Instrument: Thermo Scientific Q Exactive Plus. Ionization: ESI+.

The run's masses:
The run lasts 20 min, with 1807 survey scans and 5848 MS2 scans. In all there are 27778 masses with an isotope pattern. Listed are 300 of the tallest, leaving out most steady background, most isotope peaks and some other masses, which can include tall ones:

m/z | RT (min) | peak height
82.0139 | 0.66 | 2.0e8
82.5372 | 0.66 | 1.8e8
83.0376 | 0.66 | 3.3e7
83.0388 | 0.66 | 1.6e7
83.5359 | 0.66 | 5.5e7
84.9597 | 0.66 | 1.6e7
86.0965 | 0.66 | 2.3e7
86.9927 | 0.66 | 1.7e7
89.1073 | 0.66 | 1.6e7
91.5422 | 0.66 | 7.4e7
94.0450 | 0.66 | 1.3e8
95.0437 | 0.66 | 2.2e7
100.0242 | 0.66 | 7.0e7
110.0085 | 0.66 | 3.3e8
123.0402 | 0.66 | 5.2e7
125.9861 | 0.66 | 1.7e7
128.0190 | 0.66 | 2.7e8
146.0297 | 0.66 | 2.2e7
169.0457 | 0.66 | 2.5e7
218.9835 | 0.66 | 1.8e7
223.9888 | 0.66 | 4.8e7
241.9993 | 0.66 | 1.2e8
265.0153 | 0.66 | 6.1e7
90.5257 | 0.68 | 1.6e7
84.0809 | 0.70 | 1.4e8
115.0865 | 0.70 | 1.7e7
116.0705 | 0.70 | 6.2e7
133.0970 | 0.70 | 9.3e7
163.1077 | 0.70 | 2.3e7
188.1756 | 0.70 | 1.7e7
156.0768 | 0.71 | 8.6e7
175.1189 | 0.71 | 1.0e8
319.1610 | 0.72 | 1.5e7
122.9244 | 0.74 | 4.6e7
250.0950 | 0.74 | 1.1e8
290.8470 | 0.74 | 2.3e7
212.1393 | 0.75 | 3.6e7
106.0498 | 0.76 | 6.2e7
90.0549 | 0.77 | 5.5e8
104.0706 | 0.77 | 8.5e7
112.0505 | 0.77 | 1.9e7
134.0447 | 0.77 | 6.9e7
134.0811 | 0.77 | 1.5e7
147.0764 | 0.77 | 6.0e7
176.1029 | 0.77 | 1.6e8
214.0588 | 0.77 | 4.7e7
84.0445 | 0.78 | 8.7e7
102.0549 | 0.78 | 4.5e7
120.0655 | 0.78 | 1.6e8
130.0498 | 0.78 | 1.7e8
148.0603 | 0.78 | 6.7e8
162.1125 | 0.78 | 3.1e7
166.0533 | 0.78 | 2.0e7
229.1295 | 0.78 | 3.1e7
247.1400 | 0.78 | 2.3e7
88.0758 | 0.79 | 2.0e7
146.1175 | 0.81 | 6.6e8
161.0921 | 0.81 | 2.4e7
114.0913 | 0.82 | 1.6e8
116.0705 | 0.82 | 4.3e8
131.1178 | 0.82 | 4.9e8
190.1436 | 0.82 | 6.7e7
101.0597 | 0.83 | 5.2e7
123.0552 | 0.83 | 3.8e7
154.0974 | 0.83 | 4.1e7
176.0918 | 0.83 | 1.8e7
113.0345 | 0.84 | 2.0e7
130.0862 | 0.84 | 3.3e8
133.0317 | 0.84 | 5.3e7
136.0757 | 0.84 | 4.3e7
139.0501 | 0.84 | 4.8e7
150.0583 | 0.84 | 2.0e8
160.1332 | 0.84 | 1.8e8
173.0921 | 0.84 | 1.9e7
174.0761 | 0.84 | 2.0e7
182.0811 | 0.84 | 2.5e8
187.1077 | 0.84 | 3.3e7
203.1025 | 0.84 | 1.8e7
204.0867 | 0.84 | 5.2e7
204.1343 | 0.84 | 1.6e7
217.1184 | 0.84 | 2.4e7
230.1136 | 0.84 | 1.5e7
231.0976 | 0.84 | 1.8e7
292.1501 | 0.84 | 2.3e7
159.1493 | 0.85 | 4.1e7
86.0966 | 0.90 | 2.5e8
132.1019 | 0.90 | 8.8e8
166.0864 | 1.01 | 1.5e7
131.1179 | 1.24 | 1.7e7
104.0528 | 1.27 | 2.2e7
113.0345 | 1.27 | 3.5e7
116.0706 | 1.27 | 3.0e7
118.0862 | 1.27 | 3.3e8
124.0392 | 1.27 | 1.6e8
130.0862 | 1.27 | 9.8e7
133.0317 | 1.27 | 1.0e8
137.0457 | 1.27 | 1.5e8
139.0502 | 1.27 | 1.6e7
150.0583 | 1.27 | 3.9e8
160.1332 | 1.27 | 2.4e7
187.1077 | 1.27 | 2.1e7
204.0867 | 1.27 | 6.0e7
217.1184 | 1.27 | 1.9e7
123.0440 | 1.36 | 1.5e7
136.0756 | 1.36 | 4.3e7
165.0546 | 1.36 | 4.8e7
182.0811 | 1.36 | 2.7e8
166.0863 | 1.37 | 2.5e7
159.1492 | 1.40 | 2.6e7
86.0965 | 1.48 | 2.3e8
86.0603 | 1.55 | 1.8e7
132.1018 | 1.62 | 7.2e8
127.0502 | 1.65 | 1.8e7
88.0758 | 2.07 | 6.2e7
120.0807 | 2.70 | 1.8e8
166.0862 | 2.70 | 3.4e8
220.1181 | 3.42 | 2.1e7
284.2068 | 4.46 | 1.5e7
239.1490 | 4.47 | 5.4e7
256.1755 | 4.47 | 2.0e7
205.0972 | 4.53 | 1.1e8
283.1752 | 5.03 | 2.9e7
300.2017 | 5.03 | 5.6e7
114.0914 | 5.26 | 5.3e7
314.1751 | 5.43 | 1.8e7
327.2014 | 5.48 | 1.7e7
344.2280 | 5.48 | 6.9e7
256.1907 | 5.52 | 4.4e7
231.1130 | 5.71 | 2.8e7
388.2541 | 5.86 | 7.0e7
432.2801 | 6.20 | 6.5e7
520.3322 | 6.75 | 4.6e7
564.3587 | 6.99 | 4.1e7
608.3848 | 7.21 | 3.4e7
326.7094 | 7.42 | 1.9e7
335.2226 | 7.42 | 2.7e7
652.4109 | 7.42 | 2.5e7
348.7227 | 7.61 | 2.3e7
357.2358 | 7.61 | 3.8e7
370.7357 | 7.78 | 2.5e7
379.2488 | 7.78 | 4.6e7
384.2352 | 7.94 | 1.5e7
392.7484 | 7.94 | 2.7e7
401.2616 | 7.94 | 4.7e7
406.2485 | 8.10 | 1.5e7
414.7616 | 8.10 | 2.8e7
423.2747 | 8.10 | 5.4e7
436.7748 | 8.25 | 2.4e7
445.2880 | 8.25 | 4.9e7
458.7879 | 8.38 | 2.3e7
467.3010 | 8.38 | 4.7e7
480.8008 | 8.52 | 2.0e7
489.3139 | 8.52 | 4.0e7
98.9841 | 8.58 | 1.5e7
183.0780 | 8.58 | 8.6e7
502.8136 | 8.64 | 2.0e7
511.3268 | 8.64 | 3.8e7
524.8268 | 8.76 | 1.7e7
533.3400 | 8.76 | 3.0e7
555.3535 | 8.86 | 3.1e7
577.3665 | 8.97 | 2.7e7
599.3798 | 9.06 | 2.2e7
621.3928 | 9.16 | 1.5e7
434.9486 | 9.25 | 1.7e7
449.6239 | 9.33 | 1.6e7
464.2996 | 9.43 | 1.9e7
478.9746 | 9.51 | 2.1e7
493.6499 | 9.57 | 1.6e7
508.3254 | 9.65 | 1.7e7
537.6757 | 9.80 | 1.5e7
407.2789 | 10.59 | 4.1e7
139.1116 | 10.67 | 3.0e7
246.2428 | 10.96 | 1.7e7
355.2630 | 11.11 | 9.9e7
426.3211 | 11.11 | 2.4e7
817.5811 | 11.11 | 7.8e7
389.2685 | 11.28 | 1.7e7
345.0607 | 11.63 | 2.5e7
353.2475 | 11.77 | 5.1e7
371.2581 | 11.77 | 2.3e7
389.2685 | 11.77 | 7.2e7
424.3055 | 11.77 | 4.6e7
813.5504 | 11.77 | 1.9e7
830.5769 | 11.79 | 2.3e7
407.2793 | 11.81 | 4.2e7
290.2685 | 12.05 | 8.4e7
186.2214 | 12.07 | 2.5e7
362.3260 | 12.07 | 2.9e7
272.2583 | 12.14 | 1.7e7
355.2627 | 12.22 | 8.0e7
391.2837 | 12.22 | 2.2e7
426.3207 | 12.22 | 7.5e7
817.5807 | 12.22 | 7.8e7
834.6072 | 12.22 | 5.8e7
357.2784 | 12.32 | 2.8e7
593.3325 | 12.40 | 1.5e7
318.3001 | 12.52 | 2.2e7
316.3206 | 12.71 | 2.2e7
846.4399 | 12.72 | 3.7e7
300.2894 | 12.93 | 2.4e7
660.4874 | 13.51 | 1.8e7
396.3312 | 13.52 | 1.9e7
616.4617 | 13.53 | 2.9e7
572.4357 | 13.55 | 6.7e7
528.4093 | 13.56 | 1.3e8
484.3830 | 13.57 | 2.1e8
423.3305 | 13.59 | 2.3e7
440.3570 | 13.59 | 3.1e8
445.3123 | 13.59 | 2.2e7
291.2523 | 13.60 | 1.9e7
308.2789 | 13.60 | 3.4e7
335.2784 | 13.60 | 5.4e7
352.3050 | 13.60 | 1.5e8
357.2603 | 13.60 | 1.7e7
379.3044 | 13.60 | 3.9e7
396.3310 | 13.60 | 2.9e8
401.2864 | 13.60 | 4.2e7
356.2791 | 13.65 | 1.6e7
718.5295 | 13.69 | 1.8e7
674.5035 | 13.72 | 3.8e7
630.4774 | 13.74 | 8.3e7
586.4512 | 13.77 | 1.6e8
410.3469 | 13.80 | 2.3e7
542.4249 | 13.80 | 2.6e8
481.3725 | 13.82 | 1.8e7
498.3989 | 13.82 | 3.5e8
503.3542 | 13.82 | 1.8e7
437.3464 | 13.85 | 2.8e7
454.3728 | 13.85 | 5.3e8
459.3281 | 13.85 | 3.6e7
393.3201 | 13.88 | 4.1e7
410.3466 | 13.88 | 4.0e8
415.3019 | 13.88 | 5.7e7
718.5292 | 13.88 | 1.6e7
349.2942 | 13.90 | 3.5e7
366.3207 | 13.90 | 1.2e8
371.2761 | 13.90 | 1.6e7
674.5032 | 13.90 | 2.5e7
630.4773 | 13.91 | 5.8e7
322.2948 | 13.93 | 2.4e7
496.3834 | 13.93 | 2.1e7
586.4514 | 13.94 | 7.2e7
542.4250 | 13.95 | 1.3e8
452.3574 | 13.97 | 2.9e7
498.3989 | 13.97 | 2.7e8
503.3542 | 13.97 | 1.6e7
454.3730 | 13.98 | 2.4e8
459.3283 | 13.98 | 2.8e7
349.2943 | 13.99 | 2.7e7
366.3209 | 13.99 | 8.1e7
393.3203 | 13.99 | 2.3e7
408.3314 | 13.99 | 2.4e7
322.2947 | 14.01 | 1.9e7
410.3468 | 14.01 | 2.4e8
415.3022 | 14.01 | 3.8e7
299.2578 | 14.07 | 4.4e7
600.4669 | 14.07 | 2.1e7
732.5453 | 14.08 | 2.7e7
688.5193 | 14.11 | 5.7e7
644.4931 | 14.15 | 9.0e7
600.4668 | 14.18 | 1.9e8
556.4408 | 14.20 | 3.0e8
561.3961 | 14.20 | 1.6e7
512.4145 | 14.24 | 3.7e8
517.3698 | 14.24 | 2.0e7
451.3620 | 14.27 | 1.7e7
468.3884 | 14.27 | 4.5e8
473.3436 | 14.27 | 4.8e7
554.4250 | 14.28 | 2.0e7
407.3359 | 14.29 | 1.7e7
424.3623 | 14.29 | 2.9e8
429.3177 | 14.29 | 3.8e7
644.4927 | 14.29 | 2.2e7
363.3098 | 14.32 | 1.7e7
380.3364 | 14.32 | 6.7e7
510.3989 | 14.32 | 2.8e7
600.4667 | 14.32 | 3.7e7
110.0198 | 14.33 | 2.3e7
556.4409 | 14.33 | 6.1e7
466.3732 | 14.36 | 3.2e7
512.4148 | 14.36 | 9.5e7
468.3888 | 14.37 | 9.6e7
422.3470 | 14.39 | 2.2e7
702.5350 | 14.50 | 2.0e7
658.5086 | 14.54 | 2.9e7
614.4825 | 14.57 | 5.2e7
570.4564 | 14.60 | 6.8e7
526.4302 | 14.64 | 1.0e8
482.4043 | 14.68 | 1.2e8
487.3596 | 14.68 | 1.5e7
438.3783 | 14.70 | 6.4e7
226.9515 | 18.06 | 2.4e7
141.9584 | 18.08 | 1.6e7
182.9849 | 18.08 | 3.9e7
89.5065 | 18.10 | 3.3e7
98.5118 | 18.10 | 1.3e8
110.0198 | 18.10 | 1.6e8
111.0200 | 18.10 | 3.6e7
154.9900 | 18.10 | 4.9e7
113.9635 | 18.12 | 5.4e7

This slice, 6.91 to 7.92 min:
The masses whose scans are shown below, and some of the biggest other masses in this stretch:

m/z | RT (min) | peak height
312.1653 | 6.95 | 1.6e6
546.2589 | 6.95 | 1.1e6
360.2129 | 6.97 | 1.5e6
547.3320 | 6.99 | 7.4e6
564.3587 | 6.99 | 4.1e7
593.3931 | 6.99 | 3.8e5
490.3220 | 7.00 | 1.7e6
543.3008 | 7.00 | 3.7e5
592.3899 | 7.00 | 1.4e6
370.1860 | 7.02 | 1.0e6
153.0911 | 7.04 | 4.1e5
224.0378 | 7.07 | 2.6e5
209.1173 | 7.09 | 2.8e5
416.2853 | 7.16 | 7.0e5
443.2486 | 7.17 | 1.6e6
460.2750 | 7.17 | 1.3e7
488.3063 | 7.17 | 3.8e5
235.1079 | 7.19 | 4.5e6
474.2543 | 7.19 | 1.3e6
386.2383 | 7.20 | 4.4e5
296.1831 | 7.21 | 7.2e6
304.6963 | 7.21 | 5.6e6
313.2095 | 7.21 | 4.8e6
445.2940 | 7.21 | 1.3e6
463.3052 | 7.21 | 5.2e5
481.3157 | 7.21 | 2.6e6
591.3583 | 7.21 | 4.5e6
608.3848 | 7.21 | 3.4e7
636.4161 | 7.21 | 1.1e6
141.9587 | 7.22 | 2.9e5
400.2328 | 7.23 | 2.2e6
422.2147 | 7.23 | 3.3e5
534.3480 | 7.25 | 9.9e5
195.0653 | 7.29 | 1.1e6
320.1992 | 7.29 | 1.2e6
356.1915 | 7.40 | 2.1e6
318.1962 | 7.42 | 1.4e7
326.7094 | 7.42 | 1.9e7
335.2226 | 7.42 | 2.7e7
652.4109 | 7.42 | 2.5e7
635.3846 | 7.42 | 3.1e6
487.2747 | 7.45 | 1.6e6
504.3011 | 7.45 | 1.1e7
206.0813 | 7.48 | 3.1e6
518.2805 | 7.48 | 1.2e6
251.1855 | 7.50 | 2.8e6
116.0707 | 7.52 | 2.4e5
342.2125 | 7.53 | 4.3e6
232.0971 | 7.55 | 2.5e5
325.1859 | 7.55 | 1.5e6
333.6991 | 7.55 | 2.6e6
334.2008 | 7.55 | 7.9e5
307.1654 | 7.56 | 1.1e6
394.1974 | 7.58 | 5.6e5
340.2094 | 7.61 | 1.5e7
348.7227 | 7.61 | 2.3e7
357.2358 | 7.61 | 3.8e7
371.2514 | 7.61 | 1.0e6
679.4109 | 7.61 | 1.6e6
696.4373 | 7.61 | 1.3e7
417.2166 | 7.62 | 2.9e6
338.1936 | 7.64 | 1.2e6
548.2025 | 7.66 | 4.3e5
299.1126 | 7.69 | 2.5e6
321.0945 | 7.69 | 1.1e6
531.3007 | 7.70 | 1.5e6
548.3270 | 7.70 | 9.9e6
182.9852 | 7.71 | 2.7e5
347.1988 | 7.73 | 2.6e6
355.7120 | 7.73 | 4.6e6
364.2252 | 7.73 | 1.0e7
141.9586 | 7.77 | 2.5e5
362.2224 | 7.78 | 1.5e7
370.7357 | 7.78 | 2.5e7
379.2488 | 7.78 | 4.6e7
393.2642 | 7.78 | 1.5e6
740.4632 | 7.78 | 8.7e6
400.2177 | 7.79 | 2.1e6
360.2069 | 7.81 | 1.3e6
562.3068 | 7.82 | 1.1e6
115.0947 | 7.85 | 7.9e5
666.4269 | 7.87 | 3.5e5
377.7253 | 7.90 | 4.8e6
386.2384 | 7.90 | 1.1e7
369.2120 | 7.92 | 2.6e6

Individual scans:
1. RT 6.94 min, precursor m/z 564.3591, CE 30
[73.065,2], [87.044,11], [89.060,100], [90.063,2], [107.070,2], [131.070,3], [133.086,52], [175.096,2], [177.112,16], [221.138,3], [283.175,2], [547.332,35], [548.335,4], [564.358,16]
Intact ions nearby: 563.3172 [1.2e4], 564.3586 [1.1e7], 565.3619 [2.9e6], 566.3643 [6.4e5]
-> Neutral formula C24H50O13 ([M+NH4]+); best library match dodecaethylene glycol, SMILES OCCOCCOCCOCCOCCOCCOCCOCCOCCOCCOCCOCCO. (Organic oxygen compounds / Organooxygen compounds).
Peak assignments:
564.358: C24H54NO13+ (precursor)
547.332: C24H51O13+ loss of NH3
221.138: C10H21O5+
177.112: C8H17O4+
175.096: C8H15O4+
131.070: C6H11O3+
89.060: C4H9O2+
87.044: C4H7O2+
73.065: C4H9O+

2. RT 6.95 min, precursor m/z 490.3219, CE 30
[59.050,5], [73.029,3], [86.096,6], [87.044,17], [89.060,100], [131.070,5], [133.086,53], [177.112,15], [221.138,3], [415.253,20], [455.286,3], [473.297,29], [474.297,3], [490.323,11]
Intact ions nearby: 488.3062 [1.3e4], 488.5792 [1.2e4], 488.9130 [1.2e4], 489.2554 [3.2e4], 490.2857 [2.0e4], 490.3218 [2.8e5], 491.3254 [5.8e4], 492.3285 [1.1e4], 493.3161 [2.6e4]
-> Ion C21H48NO11+, likely [M+NH4]+ of C21H44O11; structure open. (p = 0.94). Class: Organooxygen compounds.
Peak assignments:
490.323: C21H48NO11+ (precursor)
473.297: C21H45O11+ loss of NH3
415.253: C18H39O10+ loss of C3H9NO
177.112: C8H17O4+
131.070: C6H11O3+
89.060: C4H9O2+
87.044: C4H7O2+
59.050: C3H7O+

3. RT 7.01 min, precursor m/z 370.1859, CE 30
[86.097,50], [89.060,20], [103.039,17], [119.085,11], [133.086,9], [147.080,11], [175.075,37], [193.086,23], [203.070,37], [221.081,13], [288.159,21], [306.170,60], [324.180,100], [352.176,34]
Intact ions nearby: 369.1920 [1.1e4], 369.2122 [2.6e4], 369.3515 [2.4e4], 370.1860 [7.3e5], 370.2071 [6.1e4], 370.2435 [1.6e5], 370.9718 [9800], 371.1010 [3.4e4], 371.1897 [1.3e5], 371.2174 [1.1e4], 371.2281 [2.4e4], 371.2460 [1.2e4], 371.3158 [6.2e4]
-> Ion C18H28NO7+, likely [M+H]+ of C18H27NO7; structure open. (p = 0.95). Class: Carboxylic acids and derivatives.
Peak assignments:
352.176: C18H26NO6+ loss of H2O
324.180: C17H26NO5+ loss of CH2O2
306.170: C17H24NO4+ loss of CH2O2 + H2O
288.159: C17H22NO3+
221.081: C12H13O4+
203.070: C12H11O3+
193.086: C11H13O3+
175.075: C11H11O2+
147.080: C10H11O+
119.085: C9H11+
103.039: C4H7O3+
89.060: C4H9O2+
86.097: C5H12N+

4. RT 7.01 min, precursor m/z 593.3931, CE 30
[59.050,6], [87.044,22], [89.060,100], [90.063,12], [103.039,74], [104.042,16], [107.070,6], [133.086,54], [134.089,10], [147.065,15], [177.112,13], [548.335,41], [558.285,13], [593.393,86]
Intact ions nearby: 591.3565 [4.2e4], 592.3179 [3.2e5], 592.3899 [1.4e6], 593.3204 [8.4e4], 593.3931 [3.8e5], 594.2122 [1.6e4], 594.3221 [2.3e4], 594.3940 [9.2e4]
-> Ion C26H58NO13+, likely [M+NH4]+ of C26H54O13; structure open. (p = 0.72) Class: Organooxygen compounds. The selected precursor is its M+1 isotope peak.

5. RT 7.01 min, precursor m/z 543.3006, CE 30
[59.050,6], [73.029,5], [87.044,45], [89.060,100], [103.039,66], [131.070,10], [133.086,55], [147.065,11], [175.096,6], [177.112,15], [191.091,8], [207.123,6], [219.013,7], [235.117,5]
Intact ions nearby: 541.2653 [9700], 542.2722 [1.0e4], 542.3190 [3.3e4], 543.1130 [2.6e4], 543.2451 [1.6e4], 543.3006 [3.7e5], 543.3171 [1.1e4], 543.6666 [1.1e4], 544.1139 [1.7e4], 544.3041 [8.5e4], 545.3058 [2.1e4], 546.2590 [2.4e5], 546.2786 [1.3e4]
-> Composition C24H47O13+; not identified further. (p = 0.97).
Possible structures for C24H46O13 [M+H]+ (probability):
CC(C)(C)OC(=O)COCCOCCOCCOCCOCCOCCOCCOCCOCC(=O)O 14%
other 86%
Peak assignments:
235.117: C10H19O6+
219.013: C7H7O8+
207.123: C9H19O5+
191.091: C8H15O5+
177.112: C8H17O4+
175.096: C8H15O4+
147.065: C6H11O4+
131.070: C6H11O3+
103.039: C4H7O3+
89.060: C4H9O2+
87.044: C4H7O2+
73.029: C3H5O2+
59.050: C3H7O+

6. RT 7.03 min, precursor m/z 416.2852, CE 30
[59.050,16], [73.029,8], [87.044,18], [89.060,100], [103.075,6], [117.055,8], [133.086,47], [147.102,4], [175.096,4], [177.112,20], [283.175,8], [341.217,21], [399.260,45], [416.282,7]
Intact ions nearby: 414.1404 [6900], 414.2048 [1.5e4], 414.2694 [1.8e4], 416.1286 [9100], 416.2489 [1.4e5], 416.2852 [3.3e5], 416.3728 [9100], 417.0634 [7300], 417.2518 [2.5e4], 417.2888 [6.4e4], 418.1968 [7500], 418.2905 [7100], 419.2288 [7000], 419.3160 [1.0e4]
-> Ion C18H42NO9+, likely [M+NH4]+ of C18H38O9; structure open. (p = 0.95).
Possible structures for C18H38O9 [M+NH4]+ (probability):
CC(O)COC(C)COCCOCCOCCOCCOCCOCCO (in silico) 13%
COCCOCCOCCOCCOCCOCCOCCOCCCO 5%
COCCOCCOCCOCCOCCOCCOCCOCCOC 5%
CC(CO)OCC(C)OCCOCCOCCOCCOCCOCCO (in silico) 3%
other 74%
Peak assignments:
416.282: C18H42NO9+ (precursor)
399.260: C18H39O9+ loss of NH3
341.217: C15H33O8+ loss of C3H9NO
283.175: C12H27O7+
177.112: C8H17O4+
175.096: C8H15O4+
147.102: C7H15O3+
117.055: C5H9O3+
103.075: C5H11O2+
89.060: C4H9O2+
87.044: C4H7O2+
73.029: C3H5O2+
59.050: C3H7O+

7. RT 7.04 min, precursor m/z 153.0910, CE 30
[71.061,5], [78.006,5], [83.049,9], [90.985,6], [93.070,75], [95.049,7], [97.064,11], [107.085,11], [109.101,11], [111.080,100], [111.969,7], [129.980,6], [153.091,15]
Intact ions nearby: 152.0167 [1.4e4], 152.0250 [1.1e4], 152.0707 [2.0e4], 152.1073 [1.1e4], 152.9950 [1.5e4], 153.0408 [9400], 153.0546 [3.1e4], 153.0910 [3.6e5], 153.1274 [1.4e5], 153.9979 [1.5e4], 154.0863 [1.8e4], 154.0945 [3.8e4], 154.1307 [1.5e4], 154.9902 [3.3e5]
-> Composition C9H13O2+; not identified further. (p = 1.00).
Peak assignments:
153.091: C9H13O2+ (precursor)
111.080: C7H11O+ loss of C2H2O
109.101: C8H13+ loss of CO2
107.085: C8H11+ loss of CH2O2
97.064: C6H9O+ loss of C3H4O
95.049: C6H7O+ loss of C3H6O
93.070: C7H9+ loss of C2H4O2
83.049: C5H7O+ loss of C4H6O

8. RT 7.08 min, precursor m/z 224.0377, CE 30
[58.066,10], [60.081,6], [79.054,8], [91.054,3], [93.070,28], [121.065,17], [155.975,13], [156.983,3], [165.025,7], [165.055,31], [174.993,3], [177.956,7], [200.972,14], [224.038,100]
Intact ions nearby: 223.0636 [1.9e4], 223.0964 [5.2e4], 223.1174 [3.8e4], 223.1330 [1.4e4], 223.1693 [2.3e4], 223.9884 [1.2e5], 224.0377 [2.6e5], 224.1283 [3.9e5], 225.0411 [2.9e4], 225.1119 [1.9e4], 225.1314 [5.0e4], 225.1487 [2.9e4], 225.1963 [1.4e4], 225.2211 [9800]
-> Neutral losses: C5H8 to 155.975. Formula candidates: C10H10NO3S+ 0.91. The first would be C10H9NO3S as [M+H]+. If C10H10NO3S+: fragment formulas: 165.055 C9H9O3+, 121.065 C8H9O+, 93.070 C7H9+, 91.054 C7H7+, 79.054 C6H7+. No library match. The spectrum may be mixed.

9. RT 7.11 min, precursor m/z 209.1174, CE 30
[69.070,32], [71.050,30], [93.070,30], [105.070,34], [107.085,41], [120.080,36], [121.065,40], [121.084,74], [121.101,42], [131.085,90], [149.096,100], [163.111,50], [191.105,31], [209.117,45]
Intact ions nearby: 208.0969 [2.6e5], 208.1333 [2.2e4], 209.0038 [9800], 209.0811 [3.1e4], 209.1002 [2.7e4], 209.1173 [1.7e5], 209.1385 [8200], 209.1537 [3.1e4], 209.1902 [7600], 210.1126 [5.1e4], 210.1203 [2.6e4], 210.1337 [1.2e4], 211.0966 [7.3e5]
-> Neutral losses: CH2O2 to 163.111, C2H4O2 to 149.096. Small ions: 149.096 C10H13O+, 131.085 C10H11+, 121.101 C9H13+, 121.065 C8H9O+, 107.085 C8H11+, 105.070 C8H9+, 93.070 C7H9+, 71.050 C4H7O+, 69.070 C5H9+. No formula scored well. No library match.

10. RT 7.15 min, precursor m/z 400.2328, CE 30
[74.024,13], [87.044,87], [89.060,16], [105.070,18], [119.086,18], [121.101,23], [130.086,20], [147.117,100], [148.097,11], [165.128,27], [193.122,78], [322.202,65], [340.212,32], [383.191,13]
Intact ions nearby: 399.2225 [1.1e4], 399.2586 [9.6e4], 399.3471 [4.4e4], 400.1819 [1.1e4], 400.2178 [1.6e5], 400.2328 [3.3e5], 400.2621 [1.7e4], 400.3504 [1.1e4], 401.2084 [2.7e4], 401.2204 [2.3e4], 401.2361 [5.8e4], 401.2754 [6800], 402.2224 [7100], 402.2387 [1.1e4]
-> Ion C20H34NO7+, likely [M+H]+ of C20H33NO7; structure open. (p = 0.71).
Peak assignments:
340.212: C18H30NO5+ loss of C2H4O2
322.202: C18H28NO4+ loss of C2H6O3
193.122: C12H17O2+
165.128: C11H17O+
148.097: C6H14NO3+
147.117: C11H15+
130.086: C6H12NO2+
121.101: C9H13+
119.086: C9H11+
105.070: C8H9+
89.060: C4H9O2+
87.044: C4H7O2+
74.024: C2H4NO2+

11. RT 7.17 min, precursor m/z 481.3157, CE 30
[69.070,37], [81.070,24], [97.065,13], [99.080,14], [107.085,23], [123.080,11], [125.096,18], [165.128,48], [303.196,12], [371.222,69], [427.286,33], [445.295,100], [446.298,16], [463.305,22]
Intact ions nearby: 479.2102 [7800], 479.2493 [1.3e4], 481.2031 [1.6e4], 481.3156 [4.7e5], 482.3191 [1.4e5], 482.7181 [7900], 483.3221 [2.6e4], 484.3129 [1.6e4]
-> Level 2: Ecdysterone | C27H44O7 | [M+H]+ | CC(C)(O)CCC(O)C(C)(O)C1CCC2(O)C3=CC(=O)C4CC(O)C(O)CC4(C)C3CCC12C Could also be CC(C)(O)CCC(O)C(C)(O)C1CCC2(O)C3=C(CCC12C)C1(C)CC(O)C(O)CC1C(=O)C3.
Peak assignments:
463.305: C27H43O6+ loss of H2O
445.295: C27H41O5+ loss of 2 H2O
427.286: C27H39O4+ loss of 3 H2O
303.196: C19H27O3+
165.128: C11H17O+
125.096: C8H13O+
123.080: C8H11O+
107.085: C8H11+
99.080: C6H11O+
97.065: C6H9O+
81.070: C6H9+
69.070: C5H9+

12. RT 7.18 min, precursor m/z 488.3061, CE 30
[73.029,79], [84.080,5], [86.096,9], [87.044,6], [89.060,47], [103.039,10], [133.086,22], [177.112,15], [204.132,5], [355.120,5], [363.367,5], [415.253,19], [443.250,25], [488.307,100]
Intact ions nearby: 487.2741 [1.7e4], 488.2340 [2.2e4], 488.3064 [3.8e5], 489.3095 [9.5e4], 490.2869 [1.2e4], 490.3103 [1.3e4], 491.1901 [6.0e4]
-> Composition C21H46NO11+; not identified further. (p = 0.96).
Peak assignments:
488.307: C21H46NO11+ (precursor)
443.250: C19H39O11+ loss of C2H7N
415.253: C18H39O10+ loss of C3H7NO
177.112: C8H17O4+
103.039: C4H7O3+
89.060: C4H9O2+
87.044: C4H7O2+
73.029: C3H5O2+

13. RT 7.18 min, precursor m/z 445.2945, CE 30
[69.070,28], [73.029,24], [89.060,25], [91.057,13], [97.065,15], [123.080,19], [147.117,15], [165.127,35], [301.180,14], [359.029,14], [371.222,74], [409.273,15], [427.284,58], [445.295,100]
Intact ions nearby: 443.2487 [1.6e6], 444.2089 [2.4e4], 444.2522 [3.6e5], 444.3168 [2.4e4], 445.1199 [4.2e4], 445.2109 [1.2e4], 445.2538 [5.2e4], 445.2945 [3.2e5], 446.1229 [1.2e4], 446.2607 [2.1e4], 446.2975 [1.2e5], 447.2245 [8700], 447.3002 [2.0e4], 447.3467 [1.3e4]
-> Appears at about the same time as scan 11, and together they fit one molecule, C27H44O7, as [M+H]+ there and [M+H-2H2O]+ here. So this ion is probably C27H41O5+.
Possible structures (probability):
Ecdysterone, CC(C)(O)CCC(O)C(C)(O)C1CCC2(O)C3=CC(=O)C4CC(O)C(O)CC4(C)C3CCC12C as [M+H-2H2O]+ 28%
9(11)-Dehydromanogenin, CC1CCC2(OC1)OC1CC3C4CCC5CC(O)C(O)CC5(C)C4=CC(=O)C3(C)C1C2C as [M+H]+ 11%
CC1CCC2(OC1)OC1CC3C4=CC(=O)C5CC(O)C(O)CC5(C)C4CCC3(C)C1C2C as [M+H]+ (in silico) 4%
CC1CCC2(OC1)OC1(O)CC3C4CC=C5CC(O)CCC5(C)C4C(=O)CC3(C)C1C2C as [M+H]+ 4%
other 53%
Peak assignments:
445.295: C27H41O5+ (precursor)
427.284: C27H39O4+ loss of H2O
409.273: C27H37O3+ loss of 2 H2O
371.222: C23H31O4+ loss of C4H10O
301.180: C19H25O3+
165.127: C11H17O+
147.117: C11H15+
123.080: C8H11O+
97.065: C6H9O+
73.029: C3H5O2+
69.070: C5H9+

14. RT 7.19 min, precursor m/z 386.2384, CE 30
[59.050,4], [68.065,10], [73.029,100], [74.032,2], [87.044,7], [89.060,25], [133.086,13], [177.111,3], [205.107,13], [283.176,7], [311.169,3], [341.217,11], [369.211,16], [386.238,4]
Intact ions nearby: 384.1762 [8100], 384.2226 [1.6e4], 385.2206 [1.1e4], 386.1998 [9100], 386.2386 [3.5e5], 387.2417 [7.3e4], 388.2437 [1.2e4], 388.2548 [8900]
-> Ion C16H36NO9+, likely [M+NH4]+ of C16H32O9; structure open. (p = 0.97).
Possible structures for C16H32O9 [M+NH4]+ (probability):
COCCOCCOCCOCCOCCOCCOCCOC=O 43%
other 57%
Peak assignments:
386.238: C16H36NO9+ (precursor)
369.211: C16H33O9+ loss of NH3
341.217: C15H33O8+ loss of CH3NO
283.176: C12H27O7+
205.107: C9H17O5+
89.060: C4H9O2+
87.044: C4H7O2+
73.029: C3H5O2+
59.050: C3H7O+

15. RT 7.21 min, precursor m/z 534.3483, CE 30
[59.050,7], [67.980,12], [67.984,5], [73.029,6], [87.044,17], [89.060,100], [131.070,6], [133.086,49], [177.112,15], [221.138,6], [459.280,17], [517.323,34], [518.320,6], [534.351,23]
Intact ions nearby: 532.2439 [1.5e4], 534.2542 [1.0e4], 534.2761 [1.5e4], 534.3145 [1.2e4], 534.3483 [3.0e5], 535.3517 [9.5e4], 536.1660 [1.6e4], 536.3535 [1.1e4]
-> Ion C23H52NO12+, likely [M+NH4]+ of C23H48O12; structure open. (p = 0.96). Class: Organooxygen compounds.
Peak assignments:
534.351: C23H52NO12+ (precursor)
517.323: C23H49O12+ loss of NH3
459.280: C20H43O11+ loss of C3H9NO
221.138: C10H21O5+
177.112: C8H17O4+
131.070: C6H11O3+
89.060: C4H9O2+
87.044: C4H7O2+
73.029: C3H5O2+
59.050: C3H7O+

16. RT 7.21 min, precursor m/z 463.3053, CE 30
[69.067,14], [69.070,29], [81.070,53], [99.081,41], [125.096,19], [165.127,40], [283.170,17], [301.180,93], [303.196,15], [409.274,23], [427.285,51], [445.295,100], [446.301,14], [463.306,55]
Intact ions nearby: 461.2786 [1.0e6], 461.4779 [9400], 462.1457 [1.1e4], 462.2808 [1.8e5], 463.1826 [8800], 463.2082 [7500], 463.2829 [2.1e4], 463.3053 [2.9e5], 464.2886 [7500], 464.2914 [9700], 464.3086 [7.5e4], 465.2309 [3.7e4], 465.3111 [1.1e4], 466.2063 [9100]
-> Elutes with scan 11, and together they fit one molecule, C27H44O7, as [M+H]+ there and [M+H-H2O]+ here. So this ion is probably C27H43O6+.
Peak assignments:
463.306: C27H43O6+ (precursor)
445.295: C27H41O5+ loss of H2O
427.285: C27H39O4+ loss of 2 H2O
409.274: C27H37O3+ loss of 3 H2O
303.196: C19H27O3+
301.180: C19H25O3+
165.127: C11H17O+
125.096: C8H13O+
99.081: C6H11O+
81.070: C6H9+
69.070: C5H9+

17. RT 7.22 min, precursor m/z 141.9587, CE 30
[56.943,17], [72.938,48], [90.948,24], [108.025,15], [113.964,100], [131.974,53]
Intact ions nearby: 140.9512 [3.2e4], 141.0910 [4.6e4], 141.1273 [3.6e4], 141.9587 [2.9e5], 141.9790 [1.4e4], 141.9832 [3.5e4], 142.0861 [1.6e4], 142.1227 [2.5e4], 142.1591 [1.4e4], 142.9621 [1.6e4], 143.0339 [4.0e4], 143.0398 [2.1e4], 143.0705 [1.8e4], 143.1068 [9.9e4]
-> Likely inorganic or metal-containing ion. (p = 0.80)

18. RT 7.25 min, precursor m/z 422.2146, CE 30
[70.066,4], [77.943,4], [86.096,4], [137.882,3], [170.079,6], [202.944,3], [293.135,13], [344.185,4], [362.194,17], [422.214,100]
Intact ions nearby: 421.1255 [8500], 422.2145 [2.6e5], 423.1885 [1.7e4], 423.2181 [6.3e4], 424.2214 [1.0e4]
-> Comes out with scan 10, and together they fit one molecule, C20H33NO7, as [M+H]+ there and [M+Na]+ here. Going by this scan only: Neutral losses: C2H4O2 to 362.194. Formula candidates: C20H33NNaO7+ 0.69. The first would be C20H33NO7 as [M+Na]+. If C20H33NNaO7+: assigned ions: 362.194 C18H29NNaO5+, 344.185 C20H26NO4+, 293.135 C14H22NaO5+, 170.079 C6H13NNaO3+, 86.096 C5H12N+, 70.066 C4H8N+. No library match.

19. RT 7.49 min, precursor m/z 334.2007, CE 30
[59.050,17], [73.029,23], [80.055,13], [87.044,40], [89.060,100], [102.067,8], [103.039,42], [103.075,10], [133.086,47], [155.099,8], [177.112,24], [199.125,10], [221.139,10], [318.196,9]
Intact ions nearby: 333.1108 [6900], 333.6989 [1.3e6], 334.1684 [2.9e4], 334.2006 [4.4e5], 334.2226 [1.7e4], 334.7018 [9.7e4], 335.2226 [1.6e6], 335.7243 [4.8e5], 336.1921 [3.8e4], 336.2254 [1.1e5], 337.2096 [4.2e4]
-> Formula candidates: C19H28NO4+ 0.72. If C19H28NO4+: peaks explained: 103.075 C5H11O2+, 103.039 C4H7O3+, 87.044 C4H7O2+, 73.029 C3H5O2+, 59.050 C3H7O+. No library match. The spectrum may be mixed.

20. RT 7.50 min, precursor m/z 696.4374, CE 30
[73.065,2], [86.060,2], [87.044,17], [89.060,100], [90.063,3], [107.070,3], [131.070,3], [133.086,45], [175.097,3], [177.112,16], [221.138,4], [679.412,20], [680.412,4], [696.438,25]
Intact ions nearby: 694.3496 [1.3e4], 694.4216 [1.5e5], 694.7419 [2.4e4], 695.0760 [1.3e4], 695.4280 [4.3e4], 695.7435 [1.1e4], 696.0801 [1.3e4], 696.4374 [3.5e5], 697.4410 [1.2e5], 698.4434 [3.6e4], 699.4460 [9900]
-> [M+NH4]+ of C30H62O16, probably HO-PEG15-OH, OCCOCCOCCOCCOCCOCCOCCOCCOCCOCCOCCOCCOCCOCCOCCO. (p = 0.87). Class: Organooxygen compounds.
Possible structures for C30H62O16 [M+NH4]+ (probability):
HO-PEG15-OH, OCCOCCOCCOCCOCCOCCOCCOCCOCCOCCOCCOCCOCCOCCOCCO 87%
other 13%
Peak assignments:
696.438: C30H66NO16+ (precursor)
679.412: C30H63O16+ loss of NH3
177.112: C8H17O4+
89.060: C4H9O2+
87.044: C4H7O2+

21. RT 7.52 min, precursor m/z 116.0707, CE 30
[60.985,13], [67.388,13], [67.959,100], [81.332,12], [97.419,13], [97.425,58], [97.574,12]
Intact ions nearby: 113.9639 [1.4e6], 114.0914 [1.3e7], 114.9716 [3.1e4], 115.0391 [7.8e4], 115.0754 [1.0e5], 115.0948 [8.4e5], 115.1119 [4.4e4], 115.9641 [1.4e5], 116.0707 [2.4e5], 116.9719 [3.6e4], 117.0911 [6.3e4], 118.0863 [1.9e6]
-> Composition C5H10NO2+; not identified further. May be an in-source fragment. Some main peaks are unassigned, so the spectrum may be mixed. The spectrum may be mixed.

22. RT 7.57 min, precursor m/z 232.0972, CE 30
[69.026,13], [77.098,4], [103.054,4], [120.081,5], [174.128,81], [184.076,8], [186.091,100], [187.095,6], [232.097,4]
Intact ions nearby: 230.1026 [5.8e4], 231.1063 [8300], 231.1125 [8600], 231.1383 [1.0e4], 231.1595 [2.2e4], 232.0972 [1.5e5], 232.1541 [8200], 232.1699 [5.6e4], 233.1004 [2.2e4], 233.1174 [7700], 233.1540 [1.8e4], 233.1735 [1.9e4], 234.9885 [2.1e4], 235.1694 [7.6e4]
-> Best ion formula, uncertain: C13H14NO3+. (p = 0.79).
Peak assignments:
232.097: C13H14NO3+ (precursor)
186.091: C12H12NO+ loss of CH2O2
184.076: C12H10NO+ loss of CH4O2
120.081: C8H10N+
103.054: C8H7+

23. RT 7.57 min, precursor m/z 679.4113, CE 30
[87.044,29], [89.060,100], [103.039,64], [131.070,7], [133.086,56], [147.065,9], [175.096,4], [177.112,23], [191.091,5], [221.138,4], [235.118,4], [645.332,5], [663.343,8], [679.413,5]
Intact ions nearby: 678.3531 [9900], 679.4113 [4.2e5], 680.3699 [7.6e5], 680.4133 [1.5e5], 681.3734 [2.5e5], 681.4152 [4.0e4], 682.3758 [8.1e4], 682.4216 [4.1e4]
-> Comes out with scan 20, and together they fit one molecule, C30H62O16, as [M+NH4]+ there and [M+H]+ here. [M+H]+ of C30H62O16, probably HO-PEG15-OH, OCCOCCOCCOCCOCCOCCOCCOCCOCCOCCOCCOCCOCCOCCOCCO. (p = 0.82). Class: Organooxygen compounds.
Possible structures for C30H62O16 [M+H]+ (probability):
HO-PEG15-OH, OCCOCCOCCOCCOCCOCCOCCOCCOCCOCCOCCOCCOCCOCCOCCO 82%
other 18%
Peak assignments:
679.413: C30H63O16+ (precursor)
221.138: C10H21O5+
191.091: C8H15O5+
177.112: C8H17O4+
147.065: C6H11O4+
131.070: C6H11O3+
103.039: C4H7O3+
89.060: C4H9O2+
87.044: C4H7O2+

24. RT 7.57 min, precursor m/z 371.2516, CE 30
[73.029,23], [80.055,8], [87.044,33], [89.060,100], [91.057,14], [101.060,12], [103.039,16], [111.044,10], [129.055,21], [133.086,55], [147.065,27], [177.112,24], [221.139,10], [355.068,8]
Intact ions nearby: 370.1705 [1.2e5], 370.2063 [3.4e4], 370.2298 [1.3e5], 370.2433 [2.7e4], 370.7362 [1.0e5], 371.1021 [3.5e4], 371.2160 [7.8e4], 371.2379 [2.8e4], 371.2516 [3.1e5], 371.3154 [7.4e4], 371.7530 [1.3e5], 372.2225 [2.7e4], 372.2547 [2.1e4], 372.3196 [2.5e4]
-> Small ions: 129.055 C6H9O3+, 111.044 C6H7O2+, 103.039 C4H7O3+, 101.060 C5H9O2+, 89.060 C4H9O2+, 87.044 C4H7O2+, 73.029 C3H5O2+. Possible markers: 89.060 (polyethylene glycol unit). No formula scored well. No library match. The spectrum may be mixed.

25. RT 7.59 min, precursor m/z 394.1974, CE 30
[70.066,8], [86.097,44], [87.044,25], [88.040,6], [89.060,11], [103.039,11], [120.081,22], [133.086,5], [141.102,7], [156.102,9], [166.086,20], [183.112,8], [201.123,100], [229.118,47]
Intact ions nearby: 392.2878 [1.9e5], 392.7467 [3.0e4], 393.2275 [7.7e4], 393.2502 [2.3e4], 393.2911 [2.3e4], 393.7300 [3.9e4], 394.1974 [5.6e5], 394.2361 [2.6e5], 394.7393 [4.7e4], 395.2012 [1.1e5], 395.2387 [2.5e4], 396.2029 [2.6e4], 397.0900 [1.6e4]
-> [M+H]+ of C19H27N3O6; a weak lead is Asp-Ile-Phe, CCC(C)C(NC(=O)C(N)CC(=O)O)C(=O)NC(Cc1ccccc1)C(=O)O or something close to it. (p = 0.50). Class: Polypeptides.
Peak assignments:
229.118: C10H17N2O4+
201.123: C9H17N2O3+
183.112: C9H15N2O2+
166.086: C9H12NO2+
156.102: C8H14NO2+
141.102: C7H13N2O+
120.081: C8H10N+
103.039: C4H7O3+
89.060: C4H9O2+
88.040: C3H6NO2+
87.044: C4H7O2+
86.097: C5H12N+
70.066: C4H8N+

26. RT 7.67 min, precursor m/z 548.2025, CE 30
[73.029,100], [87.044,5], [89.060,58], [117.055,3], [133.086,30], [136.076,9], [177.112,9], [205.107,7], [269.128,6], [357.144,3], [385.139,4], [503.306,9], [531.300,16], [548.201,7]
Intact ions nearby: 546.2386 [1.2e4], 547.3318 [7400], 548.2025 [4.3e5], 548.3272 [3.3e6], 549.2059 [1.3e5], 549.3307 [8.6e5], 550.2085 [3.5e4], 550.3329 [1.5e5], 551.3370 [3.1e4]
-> Small ions: 136.076 C8H10NO+, 89.060 C4H9O2+, 73.029 C3H5O2+. Possible markers: 89.060 (polyethylene glycol unit). Formula candidates: C29H30N3O8+ 0.14. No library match. The spectrum may be mixed.

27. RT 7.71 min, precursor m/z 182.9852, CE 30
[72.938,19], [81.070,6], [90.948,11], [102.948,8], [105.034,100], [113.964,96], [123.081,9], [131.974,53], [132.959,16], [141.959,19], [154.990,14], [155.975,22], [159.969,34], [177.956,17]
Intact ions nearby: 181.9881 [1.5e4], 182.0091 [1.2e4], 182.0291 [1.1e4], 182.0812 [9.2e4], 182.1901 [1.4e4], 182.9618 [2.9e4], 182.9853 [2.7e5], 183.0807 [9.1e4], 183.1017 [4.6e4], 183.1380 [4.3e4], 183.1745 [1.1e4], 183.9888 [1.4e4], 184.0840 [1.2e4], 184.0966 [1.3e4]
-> Likely inorganic or metal-containing ion. (p = 0.80)

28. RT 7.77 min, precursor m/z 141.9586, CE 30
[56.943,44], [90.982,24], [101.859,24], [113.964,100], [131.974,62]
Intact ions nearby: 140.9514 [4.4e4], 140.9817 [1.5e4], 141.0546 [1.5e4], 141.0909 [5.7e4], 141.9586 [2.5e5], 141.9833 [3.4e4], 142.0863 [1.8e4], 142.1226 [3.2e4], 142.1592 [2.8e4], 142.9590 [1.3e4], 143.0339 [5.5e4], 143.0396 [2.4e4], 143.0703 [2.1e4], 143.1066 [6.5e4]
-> Likely inorganic or metal-containing ion. (p = 0.65)

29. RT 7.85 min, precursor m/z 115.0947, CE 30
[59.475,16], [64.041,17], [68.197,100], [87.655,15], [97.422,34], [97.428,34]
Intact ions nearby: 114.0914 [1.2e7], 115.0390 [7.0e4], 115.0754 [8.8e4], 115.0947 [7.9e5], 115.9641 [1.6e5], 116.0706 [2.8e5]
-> Best ion formula, uncertain: C6H12NO+. The selected precursor is its M+1 isotope peak.

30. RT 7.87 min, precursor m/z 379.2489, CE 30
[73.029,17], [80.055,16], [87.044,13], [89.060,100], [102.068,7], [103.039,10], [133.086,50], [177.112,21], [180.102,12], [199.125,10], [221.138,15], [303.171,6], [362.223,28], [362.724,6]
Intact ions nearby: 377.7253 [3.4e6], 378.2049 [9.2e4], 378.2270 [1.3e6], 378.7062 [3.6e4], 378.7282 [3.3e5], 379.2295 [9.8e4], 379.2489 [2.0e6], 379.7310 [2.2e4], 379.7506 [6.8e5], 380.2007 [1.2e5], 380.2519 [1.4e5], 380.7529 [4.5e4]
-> Likely multiply charged ion. Another ion of the same compound would help confirm this. (p = 0.90)

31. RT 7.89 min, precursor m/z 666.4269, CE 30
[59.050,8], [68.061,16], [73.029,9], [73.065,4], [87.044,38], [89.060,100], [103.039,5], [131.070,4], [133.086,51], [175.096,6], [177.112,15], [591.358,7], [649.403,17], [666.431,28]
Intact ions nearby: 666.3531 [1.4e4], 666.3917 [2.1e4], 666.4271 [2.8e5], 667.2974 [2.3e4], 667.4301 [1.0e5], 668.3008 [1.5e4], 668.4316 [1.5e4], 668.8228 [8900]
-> Ion C29H64NO15+, likely [M+NH4]+ of C29H60O15; structure open. (p = 0.80). Class: Organooxygen compounds.
Possible structures for C29H60O15 [M+NH4]+ (probability):
COCCOCCOCCOCCOCCOCCOCCOCCOCCOCCOCCOCCOCCOCCO 16%
OCCOCCOCCOCCOCCOCCOCCCOCCOCCOCCOCCOCCOCCOCCO (in silico) 6%
other 78%
Peak assignments:
666.431: C29H64NO15+ (precursor)
649.403: C29H61O15+ loss of NH3
591.358: C26H55O14+ loss of C3H9NO
177.112: C8H17O4+
175.096: C8H15O4+
131.070: C6H11O3+
103.039: C4H7O3+
89.060: C4H9O2+
87.044: C4H7O2+
73.029: C3H5O2+
59.050: C3H7O+

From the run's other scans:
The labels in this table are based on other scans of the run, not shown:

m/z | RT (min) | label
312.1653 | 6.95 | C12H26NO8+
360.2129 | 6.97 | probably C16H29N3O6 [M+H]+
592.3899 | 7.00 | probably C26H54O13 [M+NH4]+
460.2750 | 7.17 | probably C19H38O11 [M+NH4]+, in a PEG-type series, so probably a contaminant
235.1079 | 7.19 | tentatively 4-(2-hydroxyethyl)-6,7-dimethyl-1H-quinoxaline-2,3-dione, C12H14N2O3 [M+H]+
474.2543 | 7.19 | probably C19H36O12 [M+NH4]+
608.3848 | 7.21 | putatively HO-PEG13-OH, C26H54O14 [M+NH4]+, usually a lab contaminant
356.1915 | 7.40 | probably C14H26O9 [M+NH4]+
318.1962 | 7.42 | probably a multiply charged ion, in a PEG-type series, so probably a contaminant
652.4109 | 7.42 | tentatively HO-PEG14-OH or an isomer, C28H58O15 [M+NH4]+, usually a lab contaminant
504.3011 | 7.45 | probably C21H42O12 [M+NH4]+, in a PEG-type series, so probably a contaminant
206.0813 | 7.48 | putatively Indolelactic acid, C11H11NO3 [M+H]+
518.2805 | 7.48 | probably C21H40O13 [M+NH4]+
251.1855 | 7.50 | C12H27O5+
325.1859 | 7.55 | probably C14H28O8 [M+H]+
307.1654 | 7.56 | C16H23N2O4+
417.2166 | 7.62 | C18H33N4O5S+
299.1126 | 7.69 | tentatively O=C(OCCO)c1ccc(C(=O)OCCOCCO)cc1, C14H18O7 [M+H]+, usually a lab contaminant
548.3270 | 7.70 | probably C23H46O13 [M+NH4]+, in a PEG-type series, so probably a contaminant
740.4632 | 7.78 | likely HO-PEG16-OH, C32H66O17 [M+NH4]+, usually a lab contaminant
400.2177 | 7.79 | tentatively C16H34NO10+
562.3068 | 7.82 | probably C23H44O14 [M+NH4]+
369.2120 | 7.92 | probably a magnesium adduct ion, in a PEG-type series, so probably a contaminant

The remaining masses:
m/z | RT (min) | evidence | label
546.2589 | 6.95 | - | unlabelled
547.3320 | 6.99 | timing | probably [M+H]+ of the molecule that gives 564.3587 (putatively dodecaethylene glycol), usually a lab contaminant
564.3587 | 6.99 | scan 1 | putatively dodecaethylene glycol, C24H50O13 [M+NH4]+, usually a lab contaminant
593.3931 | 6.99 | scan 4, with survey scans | probably an isotope peak of 592.3899
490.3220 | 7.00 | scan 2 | probably C21H44O11 [M+NH4]+
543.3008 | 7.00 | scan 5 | C24H47O13+
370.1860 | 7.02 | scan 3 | probably C18H27NO7 [M+H]+
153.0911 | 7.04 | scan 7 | C9H13O2+
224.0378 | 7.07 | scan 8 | unlabelled
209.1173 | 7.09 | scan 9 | unlabelled
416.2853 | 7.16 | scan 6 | probably C18H38O9 [M+NH4]+
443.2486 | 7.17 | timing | probably [M+H]+ of the molecule that gives 460.2750 (C19H38O11), in a PEG-type series, so probably a contaminant
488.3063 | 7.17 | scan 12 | C21H46NO11+
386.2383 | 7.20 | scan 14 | probably C16H32O9 [M+NH4]+
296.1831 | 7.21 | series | likely a PEG-type polymer or detergent, in a series with steps of C2H4O
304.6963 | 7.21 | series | likely a PEG-type polymer or detergent, in a series with steps of C2H4O
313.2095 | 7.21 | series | likely a PEG-type polymer or detergent, in a series with steps of C2H4O
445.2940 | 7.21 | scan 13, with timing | probably [M+H-2H2O]+ of the molecule that gives 481.3157 (putatively Ecdysterone or an isomer)
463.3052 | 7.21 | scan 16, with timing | probably [M+H-H2O]+ of the molecule that gives 481.3157 (putatively Ecdysterone or an isomer)
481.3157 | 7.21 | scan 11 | putatively Ecdysterone or an isomer, C27H44O7 [M+H]+
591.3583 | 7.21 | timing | probably [M+H]+ of the molecule that gives 608.3848 (putatively HO-PEG13-OH), usually a lab contaminant
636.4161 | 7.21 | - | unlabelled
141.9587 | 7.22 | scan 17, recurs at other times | probably an inorganic or metal-containing ion (perhaps background, or a peak's tail)
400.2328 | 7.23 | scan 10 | probably C20H33NO7 [M+H]+
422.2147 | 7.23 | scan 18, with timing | probably [M+Na]+ of the molecule that gives 400.2328 (C20H33NO7)
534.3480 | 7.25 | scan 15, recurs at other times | probably C23H48O12 [M+NH4]+ (perhaps background, or a peak's tail)
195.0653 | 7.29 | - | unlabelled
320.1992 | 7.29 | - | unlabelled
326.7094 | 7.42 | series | likely a PEG-type polymer or detergent, in a series with steps of C2H4O
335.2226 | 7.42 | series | likely a PEG-type polymer or detergent, in a series with steps of C2H4O
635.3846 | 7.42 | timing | probably [M+H]+ of the molecule that gives 652.4109 (tentatively HO-PEG14-OH or an isomer), usually a lab contaminant
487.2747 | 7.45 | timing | probably [M+H]+ of the molecule that gives 504.3011 (C21H42O12), in a PEG-type series, so probably a contaminant
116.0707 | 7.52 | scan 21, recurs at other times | probably C5H10NO2+ (the spectrum may be mixed) (perhaps background, or a peak's tail)
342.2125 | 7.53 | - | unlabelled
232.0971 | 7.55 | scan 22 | tentatively C13H14NO3+
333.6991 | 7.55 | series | likely a PEG-type polymer or detergent, in a series with steps of C2H4O
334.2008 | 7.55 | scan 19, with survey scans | probably an isotope peak of 333.6991
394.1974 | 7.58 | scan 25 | tentatively Asp-Ile-Phe or an isomer, C19H27N3O6 [M+H]+
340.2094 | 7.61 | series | likely a PEG-type polymer or detergent, in a series with steps of C2H4O
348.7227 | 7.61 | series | likely a PEG-type polymer or detergent, in a series with steps of C2H4O
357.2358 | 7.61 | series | likely a PEG-type polymer or detergent, in a series with steps of C2H4O
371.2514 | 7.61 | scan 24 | unlabelled
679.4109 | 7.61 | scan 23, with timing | probably [M+H]+ of the molecule that gives 696.4373 (likely HO-PEG15-OH), usually a lab contaminant
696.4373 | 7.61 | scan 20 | likely HO-PEG15-OH, C30H62O16 [M+NH4]+, usually a lab contaminant
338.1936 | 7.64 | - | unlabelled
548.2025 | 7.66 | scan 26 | unlabelled
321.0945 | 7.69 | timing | probably [M+Na]+ of the molecule that gives 299.1126 (tentatively O=C(OCCO)c1ccc(C(=O)OCCOCCO)cc1), usually a lab contaminant
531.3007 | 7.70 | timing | probably [M+H]+ of the molecule that gives 548.3270 (C23H46O13), in a PEG-type series, so probably a contaminant
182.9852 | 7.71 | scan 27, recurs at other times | probably an inorganic or metal-containing ion (perhaps background, or a peak's tail)
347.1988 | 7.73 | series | likely a PEG-type polymer or detergent, in a series with steps of C2H4O
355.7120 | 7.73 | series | likely a PEG-type polymer or detergent, in a series with steps of C2H4O
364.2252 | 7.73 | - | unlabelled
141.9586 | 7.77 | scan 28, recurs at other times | probably an inorganic or metal-containing ion (perhaps background, or a peak's tail)
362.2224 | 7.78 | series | likely a PEG-type polymer or detergent, in a series with steps of C2H4O
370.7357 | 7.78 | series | likely a PEG-type polymer or detergent, in a series with steps of C2H4O
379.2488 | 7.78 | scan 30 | probably a multiply charged ion, in a PEG-type series, so probably a contaminant
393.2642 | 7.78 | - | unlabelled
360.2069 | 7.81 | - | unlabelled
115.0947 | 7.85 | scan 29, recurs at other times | perhaps an isotope peak of C6H12NO+ (perhaps background, or a peak's tail)
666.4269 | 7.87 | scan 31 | probably C29H60O15 [M+NH4]+
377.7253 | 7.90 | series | likely a PEG-type polymer or detergent, in a series with steps of C2H4O
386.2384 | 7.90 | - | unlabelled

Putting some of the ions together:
- At 6.99 min, 2 masses probably come from one molecule, putatively dodecaethylene glycol (C24H50O13), usually a lab contaminant: 564.3587 [M+NH4]+ and 547.3320 [M+H]+.
- At 7.17 min, 2 masses probably come from one molecule, C19H38O11, in a PEG-type series, so probably a contaminant: 460.2750 [M+NH4]+ and 443.2486 [M+H]+.
- At 7.21 min, 3 masses probably come from one molecule, putatively Ecdysterone or an isomer (C27H44O7): 481.3157 [M+H]+, 463.3052 [M+H-H2O]+ and 445.2940 [M+H-2H2O]+.
- At 7.21 min, 2 masses probably come from one molecule, putatively HO-PEG13-OH (C26H54O14), usually a lab contaminant: 608.3848 [M+NH4]+ and 591.3583 [M+H]+.
- At 7.23 min, 2 masses probably come from one molecule, C20H33NO7: 400.2328 [M+H]+ and 422.2147 [M+Na]+.
- At 7.42 min, 2 masses probably come from one molecule, tentatively HO-PEG14-OH or an isomer (C28H58O15), usually a lab contaminant: 652.4109 [M+NH4]+ and 635.3846 [M+H]+.
- At 7.45 min, 2 masses probably come from one molecule, C21H42O12, in a PEG-type series, so probably a contaminant: 504.3011 [M+NH4]+ and 487.2747 [M+H]+.
- At 7.61 min, 2 masses probably come from one molecule, likely HO-PEG15-OH (C30H62O16), usually a lab contaminant: 696.4373 [M+NH4]+ and 679.4109 [M+H]+.
- At 7.69 min, 2 masses probably come from one molecule, tentatively O=C(OCCO)c1ccc(C(=O)OCCOCCO)cc1 (C14H18O7), usually a lab contaminant: 299.1126 [M+H]+ and 321.0945 [M+Na]+.
- At 7.70 min, 2 masses probably come from one molecule, C23H46O13, in a PEG-type series, so probably a contaminant: 548.3270 [M+NH4]+ and 531.3007 [M+H]+.